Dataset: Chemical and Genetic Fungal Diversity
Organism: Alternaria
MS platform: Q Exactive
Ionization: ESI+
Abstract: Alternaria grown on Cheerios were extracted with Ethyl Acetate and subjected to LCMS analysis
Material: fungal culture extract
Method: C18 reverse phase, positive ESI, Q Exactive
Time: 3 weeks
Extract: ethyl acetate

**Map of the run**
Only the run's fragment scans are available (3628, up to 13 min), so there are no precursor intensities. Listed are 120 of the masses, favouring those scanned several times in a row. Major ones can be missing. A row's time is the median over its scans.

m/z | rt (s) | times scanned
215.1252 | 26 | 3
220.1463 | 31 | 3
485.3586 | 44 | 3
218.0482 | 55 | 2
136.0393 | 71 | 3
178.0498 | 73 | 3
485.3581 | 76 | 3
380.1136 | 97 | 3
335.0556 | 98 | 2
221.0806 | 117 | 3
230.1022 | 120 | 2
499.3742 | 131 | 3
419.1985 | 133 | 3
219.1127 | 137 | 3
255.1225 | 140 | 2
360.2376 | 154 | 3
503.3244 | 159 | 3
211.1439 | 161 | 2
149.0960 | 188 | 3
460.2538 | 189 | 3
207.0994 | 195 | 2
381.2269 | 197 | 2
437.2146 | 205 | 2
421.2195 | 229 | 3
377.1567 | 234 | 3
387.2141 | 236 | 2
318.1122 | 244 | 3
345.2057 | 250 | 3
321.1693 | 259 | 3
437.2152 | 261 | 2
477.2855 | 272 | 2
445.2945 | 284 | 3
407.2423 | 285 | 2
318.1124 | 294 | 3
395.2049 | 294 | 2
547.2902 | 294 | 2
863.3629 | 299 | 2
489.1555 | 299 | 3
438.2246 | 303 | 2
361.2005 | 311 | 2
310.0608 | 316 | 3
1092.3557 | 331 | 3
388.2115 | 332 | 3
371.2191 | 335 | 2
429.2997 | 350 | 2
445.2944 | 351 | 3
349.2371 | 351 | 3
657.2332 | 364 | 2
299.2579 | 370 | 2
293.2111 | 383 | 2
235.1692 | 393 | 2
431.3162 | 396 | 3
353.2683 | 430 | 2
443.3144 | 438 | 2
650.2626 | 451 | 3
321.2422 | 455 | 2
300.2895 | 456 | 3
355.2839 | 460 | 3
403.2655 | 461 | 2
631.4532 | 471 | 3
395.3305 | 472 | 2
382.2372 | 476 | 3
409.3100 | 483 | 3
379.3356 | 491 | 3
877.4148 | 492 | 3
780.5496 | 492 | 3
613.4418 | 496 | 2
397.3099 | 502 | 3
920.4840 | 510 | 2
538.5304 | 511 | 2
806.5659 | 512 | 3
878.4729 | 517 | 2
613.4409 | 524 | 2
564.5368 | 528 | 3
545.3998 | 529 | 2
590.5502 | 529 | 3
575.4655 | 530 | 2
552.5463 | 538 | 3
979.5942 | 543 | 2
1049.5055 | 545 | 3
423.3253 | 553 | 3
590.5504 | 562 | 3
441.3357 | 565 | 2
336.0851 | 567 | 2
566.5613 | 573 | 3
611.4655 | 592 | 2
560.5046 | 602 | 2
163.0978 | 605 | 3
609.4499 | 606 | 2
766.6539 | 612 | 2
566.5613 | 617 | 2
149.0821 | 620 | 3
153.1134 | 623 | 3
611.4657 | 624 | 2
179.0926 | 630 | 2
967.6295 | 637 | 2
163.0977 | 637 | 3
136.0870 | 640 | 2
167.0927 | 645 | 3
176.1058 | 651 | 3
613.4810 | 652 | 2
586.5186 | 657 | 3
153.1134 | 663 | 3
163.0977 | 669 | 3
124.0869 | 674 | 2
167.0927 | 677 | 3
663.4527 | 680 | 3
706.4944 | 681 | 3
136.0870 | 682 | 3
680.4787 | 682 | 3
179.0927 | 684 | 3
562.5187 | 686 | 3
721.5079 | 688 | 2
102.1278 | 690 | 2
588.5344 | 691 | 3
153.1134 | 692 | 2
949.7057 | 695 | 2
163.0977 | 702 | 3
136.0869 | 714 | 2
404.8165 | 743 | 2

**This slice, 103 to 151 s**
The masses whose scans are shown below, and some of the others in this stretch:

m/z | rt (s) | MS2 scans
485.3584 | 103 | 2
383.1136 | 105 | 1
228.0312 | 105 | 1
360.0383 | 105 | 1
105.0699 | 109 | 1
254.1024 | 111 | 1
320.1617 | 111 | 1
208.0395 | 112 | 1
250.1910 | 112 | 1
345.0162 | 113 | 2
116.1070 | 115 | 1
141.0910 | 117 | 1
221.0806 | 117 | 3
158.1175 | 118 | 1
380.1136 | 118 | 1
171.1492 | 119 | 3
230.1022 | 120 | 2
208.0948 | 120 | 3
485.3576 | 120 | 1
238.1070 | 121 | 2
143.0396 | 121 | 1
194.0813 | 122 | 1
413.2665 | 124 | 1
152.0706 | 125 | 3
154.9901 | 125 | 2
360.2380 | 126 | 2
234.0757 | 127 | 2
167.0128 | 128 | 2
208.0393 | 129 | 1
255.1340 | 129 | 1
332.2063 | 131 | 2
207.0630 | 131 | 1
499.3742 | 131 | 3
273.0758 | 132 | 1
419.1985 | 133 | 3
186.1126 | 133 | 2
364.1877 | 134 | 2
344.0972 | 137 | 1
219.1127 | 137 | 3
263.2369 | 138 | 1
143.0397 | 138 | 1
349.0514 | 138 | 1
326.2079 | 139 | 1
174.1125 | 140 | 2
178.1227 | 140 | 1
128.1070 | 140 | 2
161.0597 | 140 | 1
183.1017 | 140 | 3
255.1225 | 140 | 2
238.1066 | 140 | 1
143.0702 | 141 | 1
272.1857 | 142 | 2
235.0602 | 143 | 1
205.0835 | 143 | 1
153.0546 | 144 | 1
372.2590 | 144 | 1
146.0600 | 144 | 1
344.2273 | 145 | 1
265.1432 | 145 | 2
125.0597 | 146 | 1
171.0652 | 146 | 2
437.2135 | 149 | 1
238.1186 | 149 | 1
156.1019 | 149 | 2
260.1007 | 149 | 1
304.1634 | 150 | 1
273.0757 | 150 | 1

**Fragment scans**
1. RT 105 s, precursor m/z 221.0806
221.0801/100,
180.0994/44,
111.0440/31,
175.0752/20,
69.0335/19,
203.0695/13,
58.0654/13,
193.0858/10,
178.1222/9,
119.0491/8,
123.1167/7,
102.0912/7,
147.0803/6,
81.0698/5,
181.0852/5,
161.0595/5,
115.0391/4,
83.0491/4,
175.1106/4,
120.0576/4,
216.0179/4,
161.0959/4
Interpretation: Composition C12H13O4+; not identified further. Confidence 0.99.
Peaks:
- 221.0801 C12H13O4+ (precursor)
- 203.0695 C12H11O3+ loss of H2O
- 193.0858 C11H13O3+ loss of CO
- 175.0752 C11H11O2+ loss of CH2O2
- 161.0595 C10H9O2+ loss of C2H4O2
- 147.0803 C10H11O+ loss of C2H2O3
- 119.0491 C8H7O+
- 115.0391 C5H7O3+
- 111.0440 C6H7O2+
- 83.0491 C5H7O+
- 81.0698 C6H9+
- 69.0335 C4H5O+

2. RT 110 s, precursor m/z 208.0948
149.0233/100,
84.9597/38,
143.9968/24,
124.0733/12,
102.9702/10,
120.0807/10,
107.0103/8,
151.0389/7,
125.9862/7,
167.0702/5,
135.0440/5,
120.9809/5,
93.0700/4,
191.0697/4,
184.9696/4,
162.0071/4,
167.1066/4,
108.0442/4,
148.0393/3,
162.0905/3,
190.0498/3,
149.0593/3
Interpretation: Tentative composition C9H15NNaO3+. This ion alone may not settle the call. Much of the strong signal is not assigned to this ion.

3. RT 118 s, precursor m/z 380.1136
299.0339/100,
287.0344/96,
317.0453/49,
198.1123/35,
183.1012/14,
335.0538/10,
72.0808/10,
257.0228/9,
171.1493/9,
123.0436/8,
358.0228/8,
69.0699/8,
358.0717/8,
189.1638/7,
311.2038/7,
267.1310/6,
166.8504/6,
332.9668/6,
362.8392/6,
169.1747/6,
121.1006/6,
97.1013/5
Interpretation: Fragments with one fitting formula: 171.1493 C9H19N2O+, 123.0436 C7H7O2+, 97.1013 C7H13+, 72.0808 C4H10N+, 69.0699 C5H9+. Candidate ion formulas, none certain: C21H18NO6+, score 0.23.

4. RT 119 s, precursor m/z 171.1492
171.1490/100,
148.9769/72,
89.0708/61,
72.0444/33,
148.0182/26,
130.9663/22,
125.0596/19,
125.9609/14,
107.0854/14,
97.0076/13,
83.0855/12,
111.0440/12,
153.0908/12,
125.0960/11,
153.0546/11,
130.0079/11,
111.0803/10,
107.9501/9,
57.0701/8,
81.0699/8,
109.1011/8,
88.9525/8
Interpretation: C9H19N2O+; most likely C9H18N2O as [M+H]+. No structure assigned.

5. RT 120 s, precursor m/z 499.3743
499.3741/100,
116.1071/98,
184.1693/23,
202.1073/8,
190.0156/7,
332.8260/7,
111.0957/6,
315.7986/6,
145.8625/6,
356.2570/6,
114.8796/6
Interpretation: Tentative composition C27H51N2O6+. Confidence 0.78.
Peaks:
- 499.3741 C27H51N2O6+ (precursor)
- 202.1073 C9H16NO4+
- 184.1693 C11H22NO+
- 116.1071 C6H14NO+
Possible structures for C27H50N2O6 [M+H]+ (probability):
- CCCON1C(C(C)C)CC(OC(=O)CC(=O)OC2CC(C(C)C)N(OC)C(C)(C)C2)CC1(C)C 0.12
- CCCON1C(C)(C)CC(OC(=O)CC(=O)OC2CC(C)(C)N(OCCC)C(C)(C)C2)CC1(C)C 0.08
- CC1(C)CC(OC(=O)CCCC(=O)OC2CC(C)(C)N(CCO)C(C)(C)C2)CC(C)(C)N1CCO (in silico) 0.03
- something else 0.77

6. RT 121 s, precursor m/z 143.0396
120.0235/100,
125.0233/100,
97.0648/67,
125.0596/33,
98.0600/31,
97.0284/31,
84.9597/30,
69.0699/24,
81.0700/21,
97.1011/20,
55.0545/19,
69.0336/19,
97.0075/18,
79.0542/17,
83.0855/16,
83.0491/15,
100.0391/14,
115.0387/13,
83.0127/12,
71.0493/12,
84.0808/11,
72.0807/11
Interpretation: Fragments with one fitting formula: 98.0600 C5H8NO+, 97.0648 C6H9O+, 83.0491 C5H7O+, 81.0700 C6H9+, 79.0542 C6H7+, 71.0493 C4H7O+, 69.0699 C5H9+, 69.0336 C4H5O+.

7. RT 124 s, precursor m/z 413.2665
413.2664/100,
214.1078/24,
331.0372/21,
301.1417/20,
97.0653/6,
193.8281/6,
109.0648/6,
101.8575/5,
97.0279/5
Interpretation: Composition C24H38NaO4+; not identified further. This scan alone may not settle the call.

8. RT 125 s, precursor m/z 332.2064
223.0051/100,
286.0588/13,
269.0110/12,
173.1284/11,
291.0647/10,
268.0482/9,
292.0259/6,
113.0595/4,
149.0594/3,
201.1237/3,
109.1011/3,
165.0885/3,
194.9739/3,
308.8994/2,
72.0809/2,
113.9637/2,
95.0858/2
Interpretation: Tentative composition C16H30NO6+. This scan alone may not settle the call. Much of the strong signal is not assigned to this ion.

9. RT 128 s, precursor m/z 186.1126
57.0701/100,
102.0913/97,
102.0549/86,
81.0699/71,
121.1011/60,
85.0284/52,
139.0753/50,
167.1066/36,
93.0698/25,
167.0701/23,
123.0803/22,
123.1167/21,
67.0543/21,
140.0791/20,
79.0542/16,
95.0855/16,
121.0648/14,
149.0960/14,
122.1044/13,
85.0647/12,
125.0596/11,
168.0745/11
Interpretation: C9H16NO3+; most likely C9H15NO3 as [M+H]+. No structure assigned. Confidence 0.81.
Peaks:
- 139.0753 C8H11O2+ loss of CH5NO
- 125.0596 C7H9O2+ loss of C2H7NO
- 123.0803 C8H11O+ loss of CH5NO2
- 121.0648 C8H9O+
- 102.0913 C5H12NO+ loss of C4H4O2
- 102.0549 C4H8NO2+ loss of C5H8O
- 95.0855 C7H11+ loss of C2H5NO3
- 93.0698 C7H9+ loss of C2H7NO3
- 85.0647 C5H9O+
- 85.0284 C4H5O2+
- 81.0699 C6H9+
- 79.0542 C6H7+
- 67.0543 C5H7+
- 57.0701 C4H9+
Possible structures for C9H15NO3 [M+H]+ (probability):
- CC(=O)CC(=O)NC(=O)CC(C)C (in silico) 0.07
- 2-methyl-N-(3-oxobutanoyl)butanamide, CCC(C)C(=O)NC(=O)CC(C)=O 0.06
- N-(3-oxobutanoyl)pentanamide, CCCCC(=O)NC(=O)CC(C)=O 0.04
- something else 0.83

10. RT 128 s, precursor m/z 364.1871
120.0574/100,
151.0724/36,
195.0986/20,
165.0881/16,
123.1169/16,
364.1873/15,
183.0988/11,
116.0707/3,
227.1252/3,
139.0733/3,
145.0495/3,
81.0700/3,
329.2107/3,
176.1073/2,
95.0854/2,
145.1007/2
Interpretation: C17H31ClNO5+; most likely C17H30ClNO5 as [M+H]+. No structure assigned. Confidence 0.78.
Peaks:
- 364.1873 C17H31ClNO5+ (precursor)
- 123.1169 C9H15+
- 120.0574 C5H11ClN+
Possible structures for C17H30ClNO5 [M+H]+ (probability):
- CC1(C)CC(OC(=O)CCC(=O)OCCO)CC(C)(C)N1CCCl (in silico) 0.18
- something else 0.82

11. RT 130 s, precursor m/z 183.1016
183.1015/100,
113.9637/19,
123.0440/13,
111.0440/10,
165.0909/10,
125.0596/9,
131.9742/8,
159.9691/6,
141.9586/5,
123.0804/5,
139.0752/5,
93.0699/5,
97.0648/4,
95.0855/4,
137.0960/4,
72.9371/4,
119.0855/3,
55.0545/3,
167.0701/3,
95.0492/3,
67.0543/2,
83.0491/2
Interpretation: C10H15O3+; most likely C10H14O3 as [M+H]+. No structure assigned. Confidence 0.88.
Peaks:
- 183.1015 C10H15O3+ (precursor)
- 167.0701 C9H11O3+ loss of CH4
- 165.0909 C10H13O2+ loss of H2O
- 139.0752 C8H11O2+ loss of C2H4O
- 137.0960 C9H13O+ loss of CH2O2
- 125.0596 C7H9O2+ loss of C3H6O
- 123.0804 C8H11O+ loss of C2H4O2
- 123.0440 C7H7O2+ loss of C3H8O
- 119.0855 C9H11+ loss of CH2O2 + H2O
- 111.0440 C6H7O2+ loss of C4H8O
- 97.0648 C6H9O+ loss of C4H6O2
- 95.0855 C7H11+ loss of C3H4O3
- 95.0492 C6H7O+ loss of C4H8O2
- 93.0699 C7H9+ loss of C3H6O3
- 83.0491 C5H7O+
- 67.0543 C5H7+
- 55.0545 C4H7+

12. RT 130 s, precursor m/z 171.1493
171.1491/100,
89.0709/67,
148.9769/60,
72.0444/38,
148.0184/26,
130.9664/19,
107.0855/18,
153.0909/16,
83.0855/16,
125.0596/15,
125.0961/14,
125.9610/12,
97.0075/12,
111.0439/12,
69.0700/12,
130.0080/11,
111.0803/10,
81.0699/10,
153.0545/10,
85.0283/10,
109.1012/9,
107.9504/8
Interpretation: C9H19N2O+; most likely C9H18N2O as [M+H]+. No structure assigned. Confidence 0.83.
Peaks:
- 171.1491 C9H19N2O+ (precursor)
- 125.0961 C8H13O+ loss of CH6N2
- 111.0803 C7H11O+ loss of C2H8N2
- 109.1012 C8H13+ loss of CH6N2O
- 107.0855 C8H11+
- 89.0709 C3H9N2O+ loss of C6H10
- 83.0855 C6H11+ loss of C3H8N2O
- 81.0699 C6H9+ loss of C3H10N2O
- 72.0444 C3H6NO+ loss of C6H13N
- 69.0700 C5H9+

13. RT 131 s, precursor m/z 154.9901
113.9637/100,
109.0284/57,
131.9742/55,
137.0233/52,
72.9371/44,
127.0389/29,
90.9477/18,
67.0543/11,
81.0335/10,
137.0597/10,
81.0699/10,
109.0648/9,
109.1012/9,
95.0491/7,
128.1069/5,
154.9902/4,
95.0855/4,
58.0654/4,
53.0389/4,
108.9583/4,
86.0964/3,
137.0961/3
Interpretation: Likely iron adduct ion: FeC4H7N2O+. Confidence 0.93.

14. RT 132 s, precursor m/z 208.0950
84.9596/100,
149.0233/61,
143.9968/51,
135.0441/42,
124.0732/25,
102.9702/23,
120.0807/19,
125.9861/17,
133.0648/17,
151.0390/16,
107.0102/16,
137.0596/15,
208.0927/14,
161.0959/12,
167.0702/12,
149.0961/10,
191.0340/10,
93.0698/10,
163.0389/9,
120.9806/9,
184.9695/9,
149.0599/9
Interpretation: Tentative composition C9H15NNaO3+. This ion alone may not settle the call.

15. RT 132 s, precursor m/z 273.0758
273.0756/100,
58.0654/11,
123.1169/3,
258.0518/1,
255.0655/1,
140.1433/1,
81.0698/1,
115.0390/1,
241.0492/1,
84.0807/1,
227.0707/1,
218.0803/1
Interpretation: Tentative composition C15H13O5+.

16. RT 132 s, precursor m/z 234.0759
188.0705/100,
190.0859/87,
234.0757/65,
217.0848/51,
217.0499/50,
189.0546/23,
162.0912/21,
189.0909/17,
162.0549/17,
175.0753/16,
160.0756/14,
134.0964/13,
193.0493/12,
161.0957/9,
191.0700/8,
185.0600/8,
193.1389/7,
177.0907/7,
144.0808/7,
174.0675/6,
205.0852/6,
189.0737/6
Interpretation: Composition C12H12NO4+; not identified further. This scan alone may not settle the call. Confidence 0.96.
Peaks:
- 234.0757 C12H12NO4+ (precursor)
- 217.0499 C12H9O4+ loss of NH3
- 193.0493 C10H9O4+ loss of C2H3N
- 191.0700 C11H11O3+ loss of HNCO
- 190.0859 C11H12NO2+ loss of CO2
- 189.0546 C11H9O3+ loss of CH3NO
- 188.0705 C11H10NO2+ loss of CH2O2
- 175.0753 C11H11O2+ loss of CHNO2
- 162.0912 C10H12NO+ loss of C2O3
- 162.0549 C9H8NO2+ loss of C3H4O2
- 160.0756 C10H10NO+ loss of C2H2O3
- 144.0808 C10H10N+ loss of C2H2O4
- 134.0964 C9H12N+ loss of C3O4

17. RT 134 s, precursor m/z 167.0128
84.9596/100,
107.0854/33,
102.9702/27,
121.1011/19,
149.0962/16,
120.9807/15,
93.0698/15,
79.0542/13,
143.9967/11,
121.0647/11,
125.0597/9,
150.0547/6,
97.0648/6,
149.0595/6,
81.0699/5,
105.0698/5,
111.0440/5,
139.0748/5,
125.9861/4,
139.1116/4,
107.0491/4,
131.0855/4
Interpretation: Likely calcium adduct ion: CaC5H7N2O2+. This scan alone may not settle the call. Confidence 0.87.

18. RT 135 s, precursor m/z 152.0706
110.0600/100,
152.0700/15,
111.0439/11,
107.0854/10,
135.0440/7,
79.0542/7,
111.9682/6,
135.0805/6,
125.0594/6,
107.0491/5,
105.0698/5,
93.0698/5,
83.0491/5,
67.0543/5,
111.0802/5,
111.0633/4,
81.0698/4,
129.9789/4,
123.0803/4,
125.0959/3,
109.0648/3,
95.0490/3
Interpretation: C8H10NO2+; most likely C8H9NO2 as [M+H]+. No structure assigned. Confidence 0.82.
Peaks:
- 152.0700 C8H10NO2+ (precursor)
- 135.0440 C8H7O2+ loss of NH3
- 125.0594 C7H9O2+ loss of HCN
- 111.0439 C6H7O2+ loss of C2H3N
- 110.0600 C6H8NO+ loss of C2H2O
- 107.0491 C7H7O+ loss of CH3NO
- 93.0698 C7H9+ loss of CHNO2
- 83.0491 C5H7O+ loss of C3H3NO
- 81.0698 C6H9+ loss of C2HNO2
- 79.0542 C6H7+ loss of C2H3NO2
- 67.0543 C5H7+ loss of C3H3NO2
Possible structures for C8H9NO2 [M+H]+ (probability):
- Acetaminophen, CC(=O)Nc1ccc(O)cc1 0.30
- 3-Acetamidophenol, CC(=O)Nc1cccc(O)c1 0.17
- something else 0.53

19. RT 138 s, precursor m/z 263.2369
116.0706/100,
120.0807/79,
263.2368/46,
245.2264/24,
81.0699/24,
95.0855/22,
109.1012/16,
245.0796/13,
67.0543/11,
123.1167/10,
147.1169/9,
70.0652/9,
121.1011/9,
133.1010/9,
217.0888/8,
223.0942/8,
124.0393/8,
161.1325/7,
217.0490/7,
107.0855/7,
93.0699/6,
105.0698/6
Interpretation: Mass differences fit H2O to 245.2264. Fragments with one fitting formula: 161.1325 C12H17+, 147.1169 C11H15+, 133.1010 C10H13+, 123.1167 C9H15+, 109.1012 C8H13+, 107.0855 C8H11+, 105.0698 C8H9+, 95.0855 C7H11+, 93.0699 C7H9+, 81.0699 C6H9+, 67.0543 C5H7+.

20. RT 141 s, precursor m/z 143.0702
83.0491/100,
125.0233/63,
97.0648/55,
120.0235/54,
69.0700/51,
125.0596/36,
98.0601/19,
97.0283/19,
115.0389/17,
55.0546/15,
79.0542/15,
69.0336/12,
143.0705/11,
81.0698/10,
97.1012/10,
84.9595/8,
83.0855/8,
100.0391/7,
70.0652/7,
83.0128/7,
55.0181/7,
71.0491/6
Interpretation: Composition C7H11O3+; not identified further. Confidence 0.99.
Peaks:
- 143.0705 C7H11O3+ (precursor)
- 125.0596 C7H9O2+ loss of H2O
- 115.0389 C5H7O3+ loss of C2H4
- 97.0648 C6H9O+ loss of CH2O2
- 97.0283 C5H5O2+ loss of C2H6O
- 83.0491 C5H7O+ loss of C2H4O2
- 83.0128 C4H3O2+ loss of C3H8O
- 81.0698 C6H9+ loss of CH2O3
- 79.0542 C6H7+ loss of CH2O2 + H2O
- 71.0491 C4H7O+ loss of C3H4O2
- 69.0700 C5H9+ loss of C2H2O3
- 69.0336 C4H5O+ loss of C3H6O2
- 55.0546 C4H7+ loss of C3H4O3
- 55.0181 C3H3O+ loss of C4H8O2

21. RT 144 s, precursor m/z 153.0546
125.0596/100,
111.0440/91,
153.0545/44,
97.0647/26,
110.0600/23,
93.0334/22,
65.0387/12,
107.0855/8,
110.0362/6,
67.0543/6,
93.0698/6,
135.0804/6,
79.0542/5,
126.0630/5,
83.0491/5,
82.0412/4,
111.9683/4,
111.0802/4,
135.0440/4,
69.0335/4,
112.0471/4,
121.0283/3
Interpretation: Composition C8H9O3+; not identified further. Confidence 1.00.
Peaks:
- 153.0545 C8H9O3+ (precursor)
- 125.0596 C7H9O2+ loss of CO
- 111.0440 C6H7O2+ loss of C2H2O
- 97.0647 C6H9O+ loss of C2O2
- 93.0334 C6H5O+ loss of C2H4O2
- 83.0491 C5H7O+ loss of C3H2O2
- 79.0542 C6H7+ loss of C2H2O3
- 67.0543 C5H7+ loss of C3H2O3
- 65.0387 C5H5+ loss of C3H4O3

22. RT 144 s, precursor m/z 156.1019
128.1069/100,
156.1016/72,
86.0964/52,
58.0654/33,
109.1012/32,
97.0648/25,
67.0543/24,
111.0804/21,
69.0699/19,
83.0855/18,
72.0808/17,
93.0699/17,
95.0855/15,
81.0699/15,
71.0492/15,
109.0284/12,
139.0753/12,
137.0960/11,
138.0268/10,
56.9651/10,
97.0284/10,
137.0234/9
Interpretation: Composition C8H14NO2+; not identified further. Confidence 1.00.
Peaks:
- 156.1016 C8H14NO2+ (precursor)
- 139.0753 C8H11O2+ loss of NH3
- 111.0804 C7H11O+ loss of CH3NO
- 97.0648 C6H9O+ loss of C2H5NO
- 97.0284 C5H5O2+ loss of C3H9N
- 95.0855 C7H11+ loss of CH3NO2
- 93.0699 C7H9+ loss of CH5NO2
- 83.0855 C6H11+ loss of C2H3NO2
- 81.0699 C6H9+ loss of C2H5NO2
- 71.0492 C4H7O+ loss of C4H7NO
- 69.0699 C5H9+ loss of C3H5NO2
- 67.0543 C5H7+ loss of C3H7NO2

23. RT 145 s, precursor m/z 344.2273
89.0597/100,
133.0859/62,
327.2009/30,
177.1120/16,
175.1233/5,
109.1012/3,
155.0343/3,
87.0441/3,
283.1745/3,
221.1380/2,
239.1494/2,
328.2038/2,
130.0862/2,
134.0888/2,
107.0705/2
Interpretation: [M+NH4]+ of C14H30O8: heptaethylene glycol, OCCOCCOCCOCCOCCOCCOCCO. Confidence 0.96.
Peaks:
- 327.2009 C14H31O8+ loss of NH3
- 177.1120 C8H17O4+ from *CCOCCOCCOCCO
- 133.0859 C6H13O3+ from *CCOCCOCCO
- 89.0597 C4H9O2+ from *CCOCCO
Possible structures for C14H30O8 [M+NH4]+ (probability):
- heptaethylene glycol, OCCOCCOCCOCCOCCOCCOCCO 0.96
- something else 0.04

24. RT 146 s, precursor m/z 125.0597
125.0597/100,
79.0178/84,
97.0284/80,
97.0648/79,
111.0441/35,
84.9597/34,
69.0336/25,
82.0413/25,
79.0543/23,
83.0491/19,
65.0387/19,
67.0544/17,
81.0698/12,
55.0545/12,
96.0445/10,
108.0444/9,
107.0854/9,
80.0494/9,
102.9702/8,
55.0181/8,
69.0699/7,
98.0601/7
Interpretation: Composition C7H9O2+; not identified further. Confidence 1.00.
Peaks:
- 125.0597 C7H9O2+ (precursor)
- 111.0441 C6H7O2+ loss of CH2
- 97.0648 C6H9O+ loss of CO
- 97.0284 C5H5O2+ loss of C2H4
- 83.0491 C5H7O+ loss of C2H2O
- 81.0698 C6H9+ loss of CO2
- 79.0543 C6H7+ loss of CH2O2
- 79.0178 C5H3O+ loss of C2H6O
- 69.0699 C5H9+ loss of C2O2
- 69.0336 C4H5O+ loss of C3H4O
- 67.0544 C5H7+ loss of C2H2O2
- 65.0387 C5H5+ loss of C2H4O2
- 55.0545 C4H7+ loss of C3H2O2
- 55.0181 C3H3O+ loss of C4H6O

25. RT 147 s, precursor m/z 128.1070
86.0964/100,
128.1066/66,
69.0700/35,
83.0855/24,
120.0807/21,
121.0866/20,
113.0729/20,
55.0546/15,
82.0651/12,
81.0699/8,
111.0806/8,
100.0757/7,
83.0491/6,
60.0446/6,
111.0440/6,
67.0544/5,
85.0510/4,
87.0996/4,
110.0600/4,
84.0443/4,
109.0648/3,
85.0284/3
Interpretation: Composition C7H14NO+; not identified further. Confidence 1.00.
Peaks:
- 128.1066 C7H14NO+ (precursor)
- 111.0806 C7H11O+ loss of NH3
- 100.0757 C5H10NO+ loss of C2H4
- 86.0964 C5H12N+ loss of C2H2O
- 83.0855 C6H11+ loss of CH3NO
- 83.0491 C5H7O+ loss of C2H7N
- 82.0651 C5H8N+ loss of C2H6O
- 81.0699 C6H9+ loss of CH5NO
- 69.0700 C5H9+ loss of C2H5NO
- 67.0544 C5H7+ loss of C2H7NO
- 60.0446 C2H6NO+ loss of C5H8
- 55.0546 C4H7+ loss of C3H7NO
Possible structures (probability):
- 3-Amino-5-methylhexanoic acid, CC(C)CC(N)CC(=O)O as [M+H-H2O]+ 0.24
- 4-butylazetidin-2-one, CCCCC1CC(=O)N1 as [M+H]+ 0.05
- 3-Amino-4-methylhexanoic acid, CCC(C)C(N)CC(=O)O as [M+H-H2O]+ 0.04
- 4-(2-methylpropyl)azetidin-2-one, CC(C)CC1CC(=O)N1 as [M+H]+ 0.03
- something else 0.64

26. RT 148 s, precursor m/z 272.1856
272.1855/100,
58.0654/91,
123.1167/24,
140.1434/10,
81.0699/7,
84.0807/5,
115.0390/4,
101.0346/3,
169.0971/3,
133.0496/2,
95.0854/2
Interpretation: C14H26NO4+; most likely C14H25NO4 as [M+H]+. No structure assigned. Confidence 0.97.
Peaks:
- 272.1855 C14H26NO4+ (precursor)
- 140.1434 C9H18N+
- 123.1167 C9H15+
- 115.0390 C5H7O3+
- 84.0807 C5H10N+
- 81.0699 C6H9+
- 58.0654 C3H8N+
Possible structures for C14H25NO4 [M+H]+ (probability):
- COC(=O)CCC(=O)OC1CC(C)(C)NC(C)(C)C1 0.25
- CC1(C)CC(OC(=O)CCCC(=O)O)CC(C)(C)N1 0.23
- CC(CC(=O)OC1CC(C)(C)NC(C)(C)C1)C(=O)O 0.04
- something else 0.48

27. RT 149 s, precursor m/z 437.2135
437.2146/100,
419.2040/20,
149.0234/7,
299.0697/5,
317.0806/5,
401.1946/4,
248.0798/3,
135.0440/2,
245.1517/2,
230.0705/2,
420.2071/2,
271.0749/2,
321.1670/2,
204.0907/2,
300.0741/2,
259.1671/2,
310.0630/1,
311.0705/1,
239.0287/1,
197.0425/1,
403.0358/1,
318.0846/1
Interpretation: C21H34NaO8+; most likely C21H34O8 as [M+Na]+. No structure assigned. Confidence 0.95.
Peaks:
- 437.2146 C21H34NaO8+ (precursor)
- 419.2040 C21H32NaO7+ loss of H2O
- 321.1670 C16H26NaO5+
- 259.1671 C15H24NaO2+
- 245.1517 C14H22NaO2+
- 197.0425 C7H10NaO5+
- 149.0234 C8H5O3+
- 135.0440 C8H7O2+

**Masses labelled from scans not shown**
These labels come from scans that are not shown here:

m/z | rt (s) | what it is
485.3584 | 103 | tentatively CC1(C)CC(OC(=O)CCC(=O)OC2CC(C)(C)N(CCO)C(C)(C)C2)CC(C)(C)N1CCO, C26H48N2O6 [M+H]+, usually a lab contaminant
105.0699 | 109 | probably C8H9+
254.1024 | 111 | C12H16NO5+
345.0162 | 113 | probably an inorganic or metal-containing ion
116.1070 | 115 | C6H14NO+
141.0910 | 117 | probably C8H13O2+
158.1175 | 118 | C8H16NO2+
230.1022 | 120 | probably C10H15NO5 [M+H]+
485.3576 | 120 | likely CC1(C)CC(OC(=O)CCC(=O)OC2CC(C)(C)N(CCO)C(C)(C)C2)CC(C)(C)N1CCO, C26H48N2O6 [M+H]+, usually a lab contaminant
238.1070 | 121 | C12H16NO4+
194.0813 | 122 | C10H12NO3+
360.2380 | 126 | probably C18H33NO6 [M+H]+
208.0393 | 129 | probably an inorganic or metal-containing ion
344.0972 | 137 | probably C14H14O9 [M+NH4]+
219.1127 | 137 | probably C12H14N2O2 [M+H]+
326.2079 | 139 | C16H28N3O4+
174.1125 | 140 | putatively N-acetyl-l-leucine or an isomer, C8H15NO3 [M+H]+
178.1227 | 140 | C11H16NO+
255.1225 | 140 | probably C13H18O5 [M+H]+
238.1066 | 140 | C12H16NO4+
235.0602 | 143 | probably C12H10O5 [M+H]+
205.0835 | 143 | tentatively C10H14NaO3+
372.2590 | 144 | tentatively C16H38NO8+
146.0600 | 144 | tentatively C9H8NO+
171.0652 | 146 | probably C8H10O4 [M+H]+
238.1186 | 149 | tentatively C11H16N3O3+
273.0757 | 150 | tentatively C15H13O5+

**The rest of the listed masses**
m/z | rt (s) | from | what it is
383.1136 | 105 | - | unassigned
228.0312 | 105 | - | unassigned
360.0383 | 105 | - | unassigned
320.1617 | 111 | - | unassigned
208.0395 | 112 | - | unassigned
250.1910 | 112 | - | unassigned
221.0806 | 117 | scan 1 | C12H13O4+
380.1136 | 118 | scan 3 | unassigned
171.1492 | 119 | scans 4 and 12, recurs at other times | probably C9H18N2O [M+H]+ (perhaps background, or a peak's tail)
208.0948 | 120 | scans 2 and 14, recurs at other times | tentatively C9H15NNaO3+ (the spectrum may be mixed) (perhaps background, or a peak's tail)
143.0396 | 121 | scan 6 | unassigned
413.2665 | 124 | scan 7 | probably C24H38NaO4+
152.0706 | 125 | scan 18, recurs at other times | probably C8H9NO2 [M+H]+ (perhaps background, or a peak's tail)
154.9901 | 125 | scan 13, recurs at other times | probably an iron adduct ion (perhaps background, or a peak's tail)
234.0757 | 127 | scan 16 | probably C12H12NO4+
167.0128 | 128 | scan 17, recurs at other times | probably a calcium adduct ion (perhaps background, or a peak's tail)
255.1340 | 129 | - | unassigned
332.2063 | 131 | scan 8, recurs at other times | tentatively C16H30NO6+ (the spectrum may be mixed) (perhaps background, or a peak's tail)
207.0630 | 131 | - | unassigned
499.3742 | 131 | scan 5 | tentatively C27H51N2O6+
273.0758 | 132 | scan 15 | tentatively C15H13O5+
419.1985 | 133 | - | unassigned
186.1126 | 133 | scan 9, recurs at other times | probably C9H15NO3 [M+H]+ (perhaps background, or a peak's tail)
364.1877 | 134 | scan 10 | probably C17H30ClNO5 [M+H]+
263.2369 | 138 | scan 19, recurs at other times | unassigned (perhaps background, or a peak's tail)
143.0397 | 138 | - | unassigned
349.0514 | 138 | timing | probably [M+Na]+ of the molecule that gives 344.0972 (C14H14O9)
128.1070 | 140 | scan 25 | C7H14NO+
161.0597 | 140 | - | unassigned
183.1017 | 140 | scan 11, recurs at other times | probably C10H14O3 [M+H]+ (perhaps background, or a peak's tail)
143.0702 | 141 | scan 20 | C7H11O3+
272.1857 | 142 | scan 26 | probably C14H25NO4 [M+H]+
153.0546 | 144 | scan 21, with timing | probably [M+H-H2O]+ of the molecule that gives 171.0652 (C8H10O4)
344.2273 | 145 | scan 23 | heptaethylene glycol, C14H30O8 [M+NH4]+, usually a lab contaminant
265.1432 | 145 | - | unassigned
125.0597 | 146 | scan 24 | C7H9O2+
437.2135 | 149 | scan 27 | probably C21H34O8 [M+Na]+
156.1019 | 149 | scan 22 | C8H14NO2+
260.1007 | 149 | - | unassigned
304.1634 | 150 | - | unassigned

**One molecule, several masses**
- At 137 s, 2 masses probably come from one molecule, C14H14O9: 344.0972 [M+NH4]+ and 349.0514 [M+Na]+.
- At 146 s, 2 masses probably come from one molecule, C8H10O4: 171.0652 [M+H]+ and 153.0546 [M+H-H2O]+.